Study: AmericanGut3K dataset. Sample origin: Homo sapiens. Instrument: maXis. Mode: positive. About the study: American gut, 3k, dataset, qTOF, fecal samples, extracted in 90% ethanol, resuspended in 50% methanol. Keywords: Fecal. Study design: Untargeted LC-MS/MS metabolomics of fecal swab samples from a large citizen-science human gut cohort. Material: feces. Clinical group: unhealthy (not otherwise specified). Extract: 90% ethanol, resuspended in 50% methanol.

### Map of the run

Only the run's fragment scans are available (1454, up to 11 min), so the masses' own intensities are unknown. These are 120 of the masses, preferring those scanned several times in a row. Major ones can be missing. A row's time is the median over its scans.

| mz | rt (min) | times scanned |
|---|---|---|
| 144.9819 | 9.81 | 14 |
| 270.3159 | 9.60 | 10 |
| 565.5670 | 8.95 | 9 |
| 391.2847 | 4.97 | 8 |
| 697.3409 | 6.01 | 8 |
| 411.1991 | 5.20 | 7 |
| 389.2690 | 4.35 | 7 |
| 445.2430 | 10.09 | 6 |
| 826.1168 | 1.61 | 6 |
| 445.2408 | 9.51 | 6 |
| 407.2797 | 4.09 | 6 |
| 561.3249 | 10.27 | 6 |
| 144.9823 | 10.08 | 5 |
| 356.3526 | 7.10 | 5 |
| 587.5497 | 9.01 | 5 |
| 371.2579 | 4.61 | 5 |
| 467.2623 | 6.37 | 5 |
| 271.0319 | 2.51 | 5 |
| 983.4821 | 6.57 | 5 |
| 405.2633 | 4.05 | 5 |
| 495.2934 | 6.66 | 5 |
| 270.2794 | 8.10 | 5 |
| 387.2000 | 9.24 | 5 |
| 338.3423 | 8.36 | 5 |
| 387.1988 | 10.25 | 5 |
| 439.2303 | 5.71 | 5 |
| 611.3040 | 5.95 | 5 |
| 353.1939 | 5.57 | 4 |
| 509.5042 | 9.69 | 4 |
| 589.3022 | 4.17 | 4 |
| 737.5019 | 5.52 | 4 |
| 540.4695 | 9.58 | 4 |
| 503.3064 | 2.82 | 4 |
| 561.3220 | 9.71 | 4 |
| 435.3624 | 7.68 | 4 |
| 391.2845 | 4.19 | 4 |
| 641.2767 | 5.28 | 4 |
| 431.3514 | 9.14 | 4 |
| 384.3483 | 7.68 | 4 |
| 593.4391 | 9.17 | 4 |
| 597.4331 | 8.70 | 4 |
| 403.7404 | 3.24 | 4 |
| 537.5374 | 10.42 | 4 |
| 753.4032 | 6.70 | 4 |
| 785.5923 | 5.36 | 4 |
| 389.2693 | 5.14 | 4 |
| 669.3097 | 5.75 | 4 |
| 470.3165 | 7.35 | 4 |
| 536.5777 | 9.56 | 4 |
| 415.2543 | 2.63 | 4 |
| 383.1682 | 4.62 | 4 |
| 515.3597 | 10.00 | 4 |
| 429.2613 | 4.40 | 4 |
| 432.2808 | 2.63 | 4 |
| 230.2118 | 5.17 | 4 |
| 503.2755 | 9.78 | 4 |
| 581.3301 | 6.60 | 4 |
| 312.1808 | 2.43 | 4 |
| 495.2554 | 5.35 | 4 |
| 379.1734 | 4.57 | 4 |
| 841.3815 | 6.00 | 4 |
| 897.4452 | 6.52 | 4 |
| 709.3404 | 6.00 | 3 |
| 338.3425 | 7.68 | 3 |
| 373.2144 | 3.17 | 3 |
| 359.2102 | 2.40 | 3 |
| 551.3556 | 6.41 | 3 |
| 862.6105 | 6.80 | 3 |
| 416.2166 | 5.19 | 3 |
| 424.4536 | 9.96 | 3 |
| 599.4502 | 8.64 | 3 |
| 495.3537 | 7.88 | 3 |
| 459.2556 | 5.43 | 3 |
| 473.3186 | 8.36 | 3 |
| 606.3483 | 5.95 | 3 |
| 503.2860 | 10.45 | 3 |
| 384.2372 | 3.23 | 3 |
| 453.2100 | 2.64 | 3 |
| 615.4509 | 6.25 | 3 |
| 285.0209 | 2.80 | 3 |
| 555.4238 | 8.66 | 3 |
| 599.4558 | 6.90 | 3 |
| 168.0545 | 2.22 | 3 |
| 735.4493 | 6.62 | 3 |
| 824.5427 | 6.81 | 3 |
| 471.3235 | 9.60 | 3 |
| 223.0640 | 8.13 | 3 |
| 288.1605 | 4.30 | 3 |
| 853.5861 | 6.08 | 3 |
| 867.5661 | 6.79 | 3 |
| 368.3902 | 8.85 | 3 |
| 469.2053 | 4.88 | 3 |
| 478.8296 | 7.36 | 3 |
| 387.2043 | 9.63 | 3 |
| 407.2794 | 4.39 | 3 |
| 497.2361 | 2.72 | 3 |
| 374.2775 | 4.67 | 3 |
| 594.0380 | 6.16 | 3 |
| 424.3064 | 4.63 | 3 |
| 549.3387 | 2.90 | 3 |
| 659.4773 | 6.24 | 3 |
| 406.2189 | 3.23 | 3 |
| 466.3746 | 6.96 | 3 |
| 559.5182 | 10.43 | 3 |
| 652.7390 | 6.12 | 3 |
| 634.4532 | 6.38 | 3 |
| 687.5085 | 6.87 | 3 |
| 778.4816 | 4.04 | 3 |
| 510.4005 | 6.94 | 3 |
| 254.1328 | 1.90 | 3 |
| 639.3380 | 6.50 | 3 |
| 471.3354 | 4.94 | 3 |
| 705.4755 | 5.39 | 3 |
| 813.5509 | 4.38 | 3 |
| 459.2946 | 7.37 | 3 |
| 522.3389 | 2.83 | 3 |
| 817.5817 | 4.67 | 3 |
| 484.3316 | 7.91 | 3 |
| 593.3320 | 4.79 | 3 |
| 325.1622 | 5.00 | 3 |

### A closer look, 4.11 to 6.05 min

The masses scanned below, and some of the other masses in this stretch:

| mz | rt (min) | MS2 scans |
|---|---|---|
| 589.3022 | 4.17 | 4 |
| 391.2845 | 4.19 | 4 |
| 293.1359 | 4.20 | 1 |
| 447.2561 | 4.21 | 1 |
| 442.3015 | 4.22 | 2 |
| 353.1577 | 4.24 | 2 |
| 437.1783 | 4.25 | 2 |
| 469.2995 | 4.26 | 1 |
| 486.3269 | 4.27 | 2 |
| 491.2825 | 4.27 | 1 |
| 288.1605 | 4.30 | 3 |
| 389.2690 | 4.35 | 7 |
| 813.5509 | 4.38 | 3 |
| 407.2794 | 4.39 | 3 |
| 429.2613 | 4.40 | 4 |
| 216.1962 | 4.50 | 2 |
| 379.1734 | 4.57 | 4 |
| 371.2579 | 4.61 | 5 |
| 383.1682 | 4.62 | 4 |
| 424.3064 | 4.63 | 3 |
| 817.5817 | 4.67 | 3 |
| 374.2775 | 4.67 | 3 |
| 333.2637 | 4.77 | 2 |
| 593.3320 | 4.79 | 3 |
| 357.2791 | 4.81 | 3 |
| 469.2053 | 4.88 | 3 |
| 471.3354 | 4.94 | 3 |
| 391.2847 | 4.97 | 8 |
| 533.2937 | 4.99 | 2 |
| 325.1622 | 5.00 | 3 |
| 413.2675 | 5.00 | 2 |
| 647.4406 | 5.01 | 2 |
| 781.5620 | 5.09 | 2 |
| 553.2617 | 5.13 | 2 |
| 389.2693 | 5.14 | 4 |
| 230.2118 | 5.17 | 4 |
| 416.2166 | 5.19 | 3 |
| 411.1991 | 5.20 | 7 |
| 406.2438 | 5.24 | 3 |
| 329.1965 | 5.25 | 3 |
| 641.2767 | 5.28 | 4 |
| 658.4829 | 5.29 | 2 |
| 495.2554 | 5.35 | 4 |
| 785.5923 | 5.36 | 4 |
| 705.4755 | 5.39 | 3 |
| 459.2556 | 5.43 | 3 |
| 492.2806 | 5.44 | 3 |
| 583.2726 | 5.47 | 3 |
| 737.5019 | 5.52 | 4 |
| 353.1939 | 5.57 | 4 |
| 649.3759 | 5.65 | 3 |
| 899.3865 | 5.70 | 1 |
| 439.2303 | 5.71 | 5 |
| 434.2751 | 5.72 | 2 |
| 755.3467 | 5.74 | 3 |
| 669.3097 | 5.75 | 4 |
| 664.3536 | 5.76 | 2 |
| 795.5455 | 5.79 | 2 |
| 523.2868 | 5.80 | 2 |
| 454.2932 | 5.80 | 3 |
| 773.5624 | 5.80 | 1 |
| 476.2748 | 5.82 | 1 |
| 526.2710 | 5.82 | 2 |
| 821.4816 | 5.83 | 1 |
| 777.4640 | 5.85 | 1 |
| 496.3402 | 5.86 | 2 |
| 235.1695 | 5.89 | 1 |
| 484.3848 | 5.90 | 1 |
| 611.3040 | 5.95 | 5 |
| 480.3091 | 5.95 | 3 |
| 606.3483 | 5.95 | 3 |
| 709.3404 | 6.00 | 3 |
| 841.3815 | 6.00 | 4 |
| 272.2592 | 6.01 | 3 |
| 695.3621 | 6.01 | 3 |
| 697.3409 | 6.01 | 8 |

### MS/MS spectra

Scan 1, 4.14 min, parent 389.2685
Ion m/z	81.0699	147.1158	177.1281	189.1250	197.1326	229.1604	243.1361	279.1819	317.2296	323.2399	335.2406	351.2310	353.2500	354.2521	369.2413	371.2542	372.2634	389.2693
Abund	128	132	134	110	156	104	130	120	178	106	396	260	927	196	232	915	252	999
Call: Ion formula C24H37O4+; adduct and structure open. This scan alone may not settle the call.

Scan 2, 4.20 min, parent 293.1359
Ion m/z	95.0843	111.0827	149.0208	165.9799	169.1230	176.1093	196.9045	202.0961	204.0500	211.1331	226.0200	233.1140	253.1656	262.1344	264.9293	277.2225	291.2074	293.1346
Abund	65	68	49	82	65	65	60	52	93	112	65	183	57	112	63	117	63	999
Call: Ion formula probably C14H22NaO5+.

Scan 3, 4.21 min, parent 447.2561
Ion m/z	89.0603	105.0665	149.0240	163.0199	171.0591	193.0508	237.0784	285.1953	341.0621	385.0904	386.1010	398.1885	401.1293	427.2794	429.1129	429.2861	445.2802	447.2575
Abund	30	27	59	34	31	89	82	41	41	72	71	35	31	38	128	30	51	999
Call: Ion formula probably C20H40NaO9+. Another ion of the same compound would help confirm this.

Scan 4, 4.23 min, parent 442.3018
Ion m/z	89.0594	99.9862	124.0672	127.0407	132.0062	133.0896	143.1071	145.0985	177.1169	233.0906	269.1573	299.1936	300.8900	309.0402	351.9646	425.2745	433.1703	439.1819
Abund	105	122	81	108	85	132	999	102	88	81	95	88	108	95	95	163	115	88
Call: Tentatively CCCCCC(=O)OCCOCCOCCOCCOCCOCCOCCO (C20H40O9, [M+NH4]+). This scan alone may not settle the call.
Chance of each structure for C20H40O9 [M+NH4]+:
- 60% CCCCCC(=O)OCCOCCOCCOCCOCCOCCOCCO
- 40% something else
Assigned peaks:
- 89.0594 C4H9O2+
- 143.1071 C8H15O2+
- 269.1573 C11H25O7+
- 425.2745 C20H41O9+ loss of NH3

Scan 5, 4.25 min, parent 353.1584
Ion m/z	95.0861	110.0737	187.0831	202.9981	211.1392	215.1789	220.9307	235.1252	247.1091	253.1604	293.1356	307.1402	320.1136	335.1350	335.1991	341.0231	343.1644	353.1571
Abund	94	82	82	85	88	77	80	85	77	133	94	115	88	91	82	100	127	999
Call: Ion formula probably C16H26NaO7+. This scan alone may not settle the call.

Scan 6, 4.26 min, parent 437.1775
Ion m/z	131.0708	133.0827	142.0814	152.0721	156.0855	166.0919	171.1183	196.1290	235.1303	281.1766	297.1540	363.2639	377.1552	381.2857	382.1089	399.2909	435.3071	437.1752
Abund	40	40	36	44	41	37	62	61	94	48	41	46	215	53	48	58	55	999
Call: Ion formula probably C20H30NaO9+.

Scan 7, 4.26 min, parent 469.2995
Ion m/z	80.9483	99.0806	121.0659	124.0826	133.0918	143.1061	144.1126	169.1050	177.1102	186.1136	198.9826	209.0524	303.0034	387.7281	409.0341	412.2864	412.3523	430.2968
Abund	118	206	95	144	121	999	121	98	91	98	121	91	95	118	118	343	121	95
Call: Ion formula probably C22H45O10+. This scan alone may not settle the call. Much of the strong signal is not assigned to this ion.

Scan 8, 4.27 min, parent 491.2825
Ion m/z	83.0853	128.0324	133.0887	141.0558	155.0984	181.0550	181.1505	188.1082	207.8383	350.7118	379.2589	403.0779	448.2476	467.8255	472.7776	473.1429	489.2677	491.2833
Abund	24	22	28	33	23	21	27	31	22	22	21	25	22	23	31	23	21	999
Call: Ion formula C22H44NaO10+; adduct and structure open. Another ion of the same compound would help confirm this.

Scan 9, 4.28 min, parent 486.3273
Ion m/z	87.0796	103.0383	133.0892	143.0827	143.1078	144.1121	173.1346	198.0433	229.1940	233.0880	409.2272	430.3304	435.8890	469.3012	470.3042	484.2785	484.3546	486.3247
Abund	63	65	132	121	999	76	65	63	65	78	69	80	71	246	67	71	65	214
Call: Ion formula probably C22H48NO10+. Another ion of the same compound would help confirm this.

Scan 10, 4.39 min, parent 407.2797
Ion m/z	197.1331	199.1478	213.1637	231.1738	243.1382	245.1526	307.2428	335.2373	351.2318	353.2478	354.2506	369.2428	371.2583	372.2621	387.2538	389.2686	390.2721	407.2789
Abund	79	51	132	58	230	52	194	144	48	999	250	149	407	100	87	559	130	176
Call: C24H38O5, [M+H]+: 3-alpha-7-beta-12-keto or an isomer (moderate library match). C1CC2(C)C(CC1O)CC(O)C1C2CC(=O)C2(C)C(C(C)CCC(=O)O)CCC12 Alternative with the same formula: 7-Ketodeoxycholic acid (CC(CCC(=O)O)C1CCC2C3C(=O)CC4CC(O)CCC4(C)C3CC(O)C12C).
Assigned peaks:
- 197.1331 C15H17+
- 199.1478 C15H19+
- 213.1637 C16H21+
- 231.1738 C16H23O+
- 245.1526 C16H21O2+
- 307.2428 C23H31+
- 335.2373 C24H31O+
- 353.2478 C24H33O2+ loss of 3 H2O
- 371.2583 C24H35O3+ loss of 2 H2O
- 389.2686 C24H37O4+ loss of H2O
- 407.2789 precursor

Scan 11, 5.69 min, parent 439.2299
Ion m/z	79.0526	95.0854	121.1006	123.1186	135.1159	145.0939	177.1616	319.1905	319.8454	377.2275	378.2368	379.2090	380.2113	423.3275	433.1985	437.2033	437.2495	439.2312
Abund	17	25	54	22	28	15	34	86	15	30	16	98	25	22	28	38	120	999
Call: Ion C21H36NaO8+, likely [M+Na]+ of C21H36O8; structure open.
Assigned peaks:
- 95.0854 C7H11+
- 121.1006 C9H13+
- 135.1159 C10H15+
- 319.1905 C19H27O4+
- 377.2275 C20H34NaO5+ loss of CH2O3
- 379.2090 C19H32NaO6+ loss of C2H4O2
- 439.2312 precursor

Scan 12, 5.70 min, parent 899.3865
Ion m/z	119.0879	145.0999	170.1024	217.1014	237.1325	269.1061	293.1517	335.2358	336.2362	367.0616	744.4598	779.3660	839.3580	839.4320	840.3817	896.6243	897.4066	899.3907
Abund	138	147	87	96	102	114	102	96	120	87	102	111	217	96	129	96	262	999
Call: Ion formula probably C41H64NaO20+. This scan alone may not settle the call.

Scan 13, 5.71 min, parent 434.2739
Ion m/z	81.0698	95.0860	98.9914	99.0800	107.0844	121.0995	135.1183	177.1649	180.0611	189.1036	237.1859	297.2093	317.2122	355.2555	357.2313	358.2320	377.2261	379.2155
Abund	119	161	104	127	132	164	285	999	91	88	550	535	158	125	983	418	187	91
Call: Appears at about the same time as scan 11, and together they fit one molecule, C21H36O8, as [M+Na]+ there and [M+NH4]+ here. That would make the ion C21H40NO8+.

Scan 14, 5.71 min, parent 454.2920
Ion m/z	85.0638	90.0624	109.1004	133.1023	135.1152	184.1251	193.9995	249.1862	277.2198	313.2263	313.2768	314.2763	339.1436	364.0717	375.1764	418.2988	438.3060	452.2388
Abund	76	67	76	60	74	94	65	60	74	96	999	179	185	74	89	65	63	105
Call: Ion formula C21H45NO7P+; adduct and structure open.

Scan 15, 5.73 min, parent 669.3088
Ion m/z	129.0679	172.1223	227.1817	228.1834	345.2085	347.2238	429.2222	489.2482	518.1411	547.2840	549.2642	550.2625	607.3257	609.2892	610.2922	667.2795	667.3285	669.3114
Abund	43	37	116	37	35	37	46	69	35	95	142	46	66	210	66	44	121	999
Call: Ion formula probably C31H50NaO14+.

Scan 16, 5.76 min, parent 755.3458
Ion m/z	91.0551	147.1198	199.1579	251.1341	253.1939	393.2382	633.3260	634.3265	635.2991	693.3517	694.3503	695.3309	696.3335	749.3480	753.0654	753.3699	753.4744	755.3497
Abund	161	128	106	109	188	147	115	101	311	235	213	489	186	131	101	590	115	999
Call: Ion formula probably C35H56NaO16+. Another ion of the same compound would help confirm this.

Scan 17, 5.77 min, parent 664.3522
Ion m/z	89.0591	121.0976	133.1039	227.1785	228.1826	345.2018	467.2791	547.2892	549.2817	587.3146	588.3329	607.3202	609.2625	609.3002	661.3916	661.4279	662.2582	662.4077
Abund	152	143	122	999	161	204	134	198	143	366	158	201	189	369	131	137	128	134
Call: Ion formula probably C39H46N5O5+. This scan alone may not settle the call.
Assigned peaks:
- 121.0976 C4H13N2O2+
- 227.1785 C17H23+
- 547.2892 C31H39N4O5+
- 549.2817 C34H37N4O3+
- 587.3146 C38H41N3O3+•
- 588.3329 C37H42N5O2+ loss of C2H4O3

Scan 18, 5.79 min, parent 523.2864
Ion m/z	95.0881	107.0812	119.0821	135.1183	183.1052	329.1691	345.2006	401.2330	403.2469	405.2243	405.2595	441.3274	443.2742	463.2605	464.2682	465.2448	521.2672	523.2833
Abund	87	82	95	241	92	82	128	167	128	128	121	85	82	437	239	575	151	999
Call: Ion formula probably C26H44NaO9+. This scan alone may not settle the call.

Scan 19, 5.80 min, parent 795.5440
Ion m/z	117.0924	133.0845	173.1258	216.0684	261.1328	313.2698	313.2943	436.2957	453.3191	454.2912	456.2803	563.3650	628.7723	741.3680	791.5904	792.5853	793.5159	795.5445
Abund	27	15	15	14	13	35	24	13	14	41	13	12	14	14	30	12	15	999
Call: Ion formula probably C39H80NaO14+. Another ion of the same compound would help confirm this.

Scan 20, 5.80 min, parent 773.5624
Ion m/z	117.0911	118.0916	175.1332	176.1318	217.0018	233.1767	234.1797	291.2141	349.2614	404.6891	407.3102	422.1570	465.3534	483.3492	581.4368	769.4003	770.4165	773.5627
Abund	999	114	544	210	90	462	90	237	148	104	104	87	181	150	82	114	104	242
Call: Ion C39H81O14+, likely [M+H]+ of C39H80O14; structure open.
Chance of each structure for C39H80O14 [M+H]+:
- 39% CC(O)COC(C)COC(C)COC(C)COC(C)COC(C)COC(C)COC(C)COC(C)COC(C)COC(C)COC(C)COC(C)CO
- 61% something else
Assigned peaks:
- 117.0911 C6H13O2+
- 175.1332 C9H19O3+
- 291.2141 C15H31O5+
- 483.3492 C24H51O9+
- 773.5627 precursor

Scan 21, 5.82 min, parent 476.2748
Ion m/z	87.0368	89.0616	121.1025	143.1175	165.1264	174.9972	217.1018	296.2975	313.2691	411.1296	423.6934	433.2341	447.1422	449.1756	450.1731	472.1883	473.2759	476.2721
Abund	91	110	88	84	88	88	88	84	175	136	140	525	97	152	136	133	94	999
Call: A weak lead: LPE 16:0, C21H44NO7P, [M+Na]+.

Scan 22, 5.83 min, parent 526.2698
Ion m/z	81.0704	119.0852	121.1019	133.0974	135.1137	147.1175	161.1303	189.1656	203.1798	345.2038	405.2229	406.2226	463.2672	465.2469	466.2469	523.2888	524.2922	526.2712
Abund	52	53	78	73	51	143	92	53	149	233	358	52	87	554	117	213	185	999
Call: Losses from the precursor: C2H4O2 to 466.2469. Fragments with one fitting formula: 147.1175 C11H15+, 121.1019 C9H13+, 119.0852 C9H11+, 81.0704 C6H9+.

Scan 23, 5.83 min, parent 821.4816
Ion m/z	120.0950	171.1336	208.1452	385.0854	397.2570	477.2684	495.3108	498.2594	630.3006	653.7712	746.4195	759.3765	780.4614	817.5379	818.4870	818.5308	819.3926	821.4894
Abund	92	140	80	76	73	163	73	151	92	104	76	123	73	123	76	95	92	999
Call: Ion formula probably C39H74NaO16+. Another ion of the same compound would help confirm this.

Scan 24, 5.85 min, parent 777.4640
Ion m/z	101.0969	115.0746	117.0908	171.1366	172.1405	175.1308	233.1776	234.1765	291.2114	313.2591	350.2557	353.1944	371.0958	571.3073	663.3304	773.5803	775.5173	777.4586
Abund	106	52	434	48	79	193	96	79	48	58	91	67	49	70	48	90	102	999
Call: Ion formula probably C37H70NaO15+. Another ion of the same compound would help confirm this.
Assigned peaks:
- 101.0969 C6H13O+
- 115.0746 C6H11O2+
- 117.0908 C6H13O2+
- 171.1366 C10H19O2+
- 291.2114 C22H27+
- 571.3073 C27H48NaO11+
- 777.4586 precursor

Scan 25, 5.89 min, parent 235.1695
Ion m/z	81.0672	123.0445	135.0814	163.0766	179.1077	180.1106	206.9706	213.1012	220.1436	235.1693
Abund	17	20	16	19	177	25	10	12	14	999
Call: Ion formula C15H23O2+; adduct and structure open. This scan alone may not settle the call.

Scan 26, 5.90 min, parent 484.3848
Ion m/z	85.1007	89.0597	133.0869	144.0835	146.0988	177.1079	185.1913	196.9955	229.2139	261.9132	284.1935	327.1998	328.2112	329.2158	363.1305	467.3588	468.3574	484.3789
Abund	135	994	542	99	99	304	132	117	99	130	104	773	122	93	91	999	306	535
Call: Losses from the precursor: NH3 to 467.3588. Fragments with one fitting formula: 89.0597 C4H9O2+, 85.1007 C6H13+.

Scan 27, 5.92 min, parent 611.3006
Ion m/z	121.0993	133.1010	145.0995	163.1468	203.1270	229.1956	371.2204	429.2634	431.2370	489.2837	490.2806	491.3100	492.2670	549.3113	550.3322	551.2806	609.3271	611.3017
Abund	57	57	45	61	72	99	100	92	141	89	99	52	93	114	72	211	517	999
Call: Ion formula probably C29H48NaO12+. This scan alone may not settle the call.
Assigned peaks:
- 133.1010 C10H13+
- 163.1468 C12H19+
- 203.1270 C10H19O4+
- 229.1956 C17H25+
- 371.2204 C21H32NaO4+
- 429.2634 C26H37O5+
- 431.2370 C23H36NaO6+
- 492.2670 C25H41NaO8+•
- 551.2806 C27H44NaO10+ loss of C2H4O2
- 611.3017 precursor

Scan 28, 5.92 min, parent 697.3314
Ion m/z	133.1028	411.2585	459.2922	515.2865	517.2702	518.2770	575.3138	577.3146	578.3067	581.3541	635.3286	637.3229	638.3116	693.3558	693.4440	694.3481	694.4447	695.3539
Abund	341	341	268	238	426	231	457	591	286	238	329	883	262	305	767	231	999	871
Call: Losses from the precursor: C6H12O6 to 517.2702.

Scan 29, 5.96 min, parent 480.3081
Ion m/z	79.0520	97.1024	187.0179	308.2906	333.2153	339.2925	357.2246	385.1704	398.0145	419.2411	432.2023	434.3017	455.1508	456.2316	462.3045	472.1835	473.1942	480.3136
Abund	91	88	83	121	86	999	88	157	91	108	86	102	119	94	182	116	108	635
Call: Formula candidates: C25H42N3O6+ 0.09. Losses from the precursor: CH2O2 to 434.3017.

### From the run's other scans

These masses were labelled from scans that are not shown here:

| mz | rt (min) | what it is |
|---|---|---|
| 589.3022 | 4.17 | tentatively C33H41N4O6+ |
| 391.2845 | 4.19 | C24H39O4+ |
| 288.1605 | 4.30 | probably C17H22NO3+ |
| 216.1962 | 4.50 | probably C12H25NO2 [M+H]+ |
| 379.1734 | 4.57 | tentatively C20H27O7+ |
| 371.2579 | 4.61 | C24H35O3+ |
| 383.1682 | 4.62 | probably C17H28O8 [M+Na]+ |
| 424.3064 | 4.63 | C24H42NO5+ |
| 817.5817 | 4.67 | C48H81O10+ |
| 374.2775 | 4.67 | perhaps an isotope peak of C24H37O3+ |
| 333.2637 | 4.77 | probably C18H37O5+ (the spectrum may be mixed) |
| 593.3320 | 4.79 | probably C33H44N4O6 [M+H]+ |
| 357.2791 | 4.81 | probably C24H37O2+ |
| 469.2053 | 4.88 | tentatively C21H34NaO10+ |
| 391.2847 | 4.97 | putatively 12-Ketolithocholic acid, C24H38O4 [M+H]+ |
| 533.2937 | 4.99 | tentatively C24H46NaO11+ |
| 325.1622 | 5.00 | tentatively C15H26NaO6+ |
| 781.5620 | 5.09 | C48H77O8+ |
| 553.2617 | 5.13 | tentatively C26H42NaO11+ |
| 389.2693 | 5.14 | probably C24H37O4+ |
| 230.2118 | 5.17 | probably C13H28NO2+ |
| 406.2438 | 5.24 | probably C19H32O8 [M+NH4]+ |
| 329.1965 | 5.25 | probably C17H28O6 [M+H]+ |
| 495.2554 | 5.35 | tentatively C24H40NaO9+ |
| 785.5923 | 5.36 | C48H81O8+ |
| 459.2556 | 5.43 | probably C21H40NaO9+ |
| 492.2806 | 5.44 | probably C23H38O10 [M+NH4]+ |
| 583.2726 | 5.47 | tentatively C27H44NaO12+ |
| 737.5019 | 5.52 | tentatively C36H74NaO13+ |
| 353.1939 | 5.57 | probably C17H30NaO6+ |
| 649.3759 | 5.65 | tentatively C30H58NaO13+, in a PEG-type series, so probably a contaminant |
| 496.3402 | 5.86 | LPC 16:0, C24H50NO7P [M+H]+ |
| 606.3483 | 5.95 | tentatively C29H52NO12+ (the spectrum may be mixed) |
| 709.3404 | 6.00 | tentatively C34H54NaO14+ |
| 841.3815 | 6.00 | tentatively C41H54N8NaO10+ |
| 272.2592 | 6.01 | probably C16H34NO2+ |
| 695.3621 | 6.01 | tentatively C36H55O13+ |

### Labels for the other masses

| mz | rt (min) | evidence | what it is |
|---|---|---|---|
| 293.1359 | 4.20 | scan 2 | tentatively C14H22NaO5+ |
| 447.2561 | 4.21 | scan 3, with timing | probably [M+Na]+ of the molecule that gives 442.3015 (tentatively CCCCCC(=O)OCCOCCOCCOCCOCCOCCOCCO), usually a lab contaminant |
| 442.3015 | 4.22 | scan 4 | tentatively CCCCCC(=O)OCCOCCOCCOCCOCCOCCOCCO, C20H40O9 [M+NH4]+, usually a lab contaminant |
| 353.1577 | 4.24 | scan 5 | tentatively C16H26NaO7+ |
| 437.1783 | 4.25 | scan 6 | tentatively C20H30NaO9+ |
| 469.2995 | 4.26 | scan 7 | tentatively C22H45O10+ (the spectrum may be mixed) |
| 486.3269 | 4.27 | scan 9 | tentatively C22H48NO10+ |
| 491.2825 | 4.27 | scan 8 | probably C22H44NaO10+ |
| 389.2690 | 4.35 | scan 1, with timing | probably [M+H-H2O]+ of the molecule that gives 407.2794 (tentatively 3-alpha-7-beta-12-keto or an isomer) |
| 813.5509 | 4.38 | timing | probably [2M+H]+ of the molecule that gives 407.2794 (tentatively 3-alpha-7-beta-12-keto or an isomer) |
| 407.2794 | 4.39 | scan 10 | tentatively 3-alpha-7-beta-12-keto or an isomer, C24H38O5 [M+H]+ |
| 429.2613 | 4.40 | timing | probably [M+Na]+ of the molecule that gives 407.2794 (tentatively 3-alpha-7-beta-12-keto or an isomer) |
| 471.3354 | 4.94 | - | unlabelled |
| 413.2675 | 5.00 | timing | probably [M+Na]+ of the molecule that gives 391.2847 (putatively 12-Ketolithocholic acid) |
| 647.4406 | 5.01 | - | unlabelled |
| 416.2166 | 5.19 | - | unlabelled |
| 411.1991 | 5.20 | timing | probably [M+Na]+ of the molecule that gives 406.2438 (C19H32O8) |
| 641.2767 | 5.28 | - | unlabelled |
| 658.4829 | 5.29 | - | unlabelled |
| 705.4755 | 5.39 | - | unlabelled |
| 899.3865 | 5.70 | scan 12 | tentatively C41H64NaO20+ |
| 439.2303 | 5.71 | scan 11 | probably C21H36O8 [M+Na]+ |
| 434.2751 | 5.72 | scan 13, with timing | probably [M+NH4]+ of the molecule that gives 439.2303 (C21H36O8) |
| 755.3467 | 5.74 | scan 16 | tentatively C35H56NaO16+ |
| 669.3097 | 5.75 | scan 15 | tentatively C31H50NaO14+ |
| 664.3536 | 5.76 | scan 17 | tentatively C39H46N5O5+ |
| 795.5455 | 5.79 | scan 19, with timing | probably [M+Na]+ of the molecule that gives 773.5624 (C39H80O14) |
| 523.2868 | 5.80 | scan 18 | tentatively C26H44NaO9+ |
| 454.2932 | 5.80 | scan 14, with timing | probably [M+H]+ of the molecule that gives 476.2748 (tentatively LPE 16:0) |
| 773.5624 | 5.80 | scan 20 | probably C39H80O14 [M+H]+ |
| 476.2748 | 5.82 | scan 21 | tentatively LPE 16:0, C21H44NO7P [M+Na]+ |
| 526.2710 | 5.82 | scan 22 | unlabelled |
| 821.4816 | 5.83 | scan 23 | tentatively C39H74NaO16+ |
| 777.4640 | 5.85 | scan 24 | tentatively C37H70NaO15+ |
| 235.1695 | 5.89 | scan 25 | probably C15H23O2+ |
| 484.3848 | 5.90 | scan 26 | unlabelled |
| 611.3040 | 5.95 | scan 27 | tentatively C29H48NaO12+ |
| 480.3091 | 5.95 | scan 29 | unlabelled |
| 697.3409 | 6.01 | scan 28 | unlabelled |

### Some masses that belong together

- At 4.22 min, 2 masses probably come from one molecule, tentatively CCCCCC(=O)OCCOCCOCCOCCOCCOCCOCCO (C20H40O9), usually a lab contaminant: 442.3015 [M+NH4]+ and 447.2561 [M+Na]+.
- At 4.39 min, 4 masses probably come from one molecule, tentatively 3-alpha-7-beta-12-keto or an isomer (C24H38O5): 407.2794 [M+H]+, 429.2613 [M+Na]+, 389.2690 [M+H-H2O]+ and 813.5509 [2M+H]+.
- At 4.97 min, 2 masses probably come from one molecule, putatively 12-Ketolithocholic acid (C24H38O4): 391.2847 [M+H]+ and 413.2675 [M+Na]+.
- At 5.24 min, 2 masses probably come from one molecule, C19H32O8: 406.2438 [M+NH4]+ and 411.1991 [M+Na]+.
- At 5.71 min, 2 masses probably come from one molecule, C21H36O8: 439.2303 [M+Na]+ and 434.2751 [M+NH4]+.
- At 5.80 min, 2 masses probably come from one molecule, C39H80O14: 773.5624 [M+H]+ and 795.5455 [M+Na]+.
- At 5.82 min, 2 masses probably come from one molecule, tentatively LPE 16:0 (C21H44NO7P): 476.2748 [M+Na]+ and 454.2932 [M+H]+.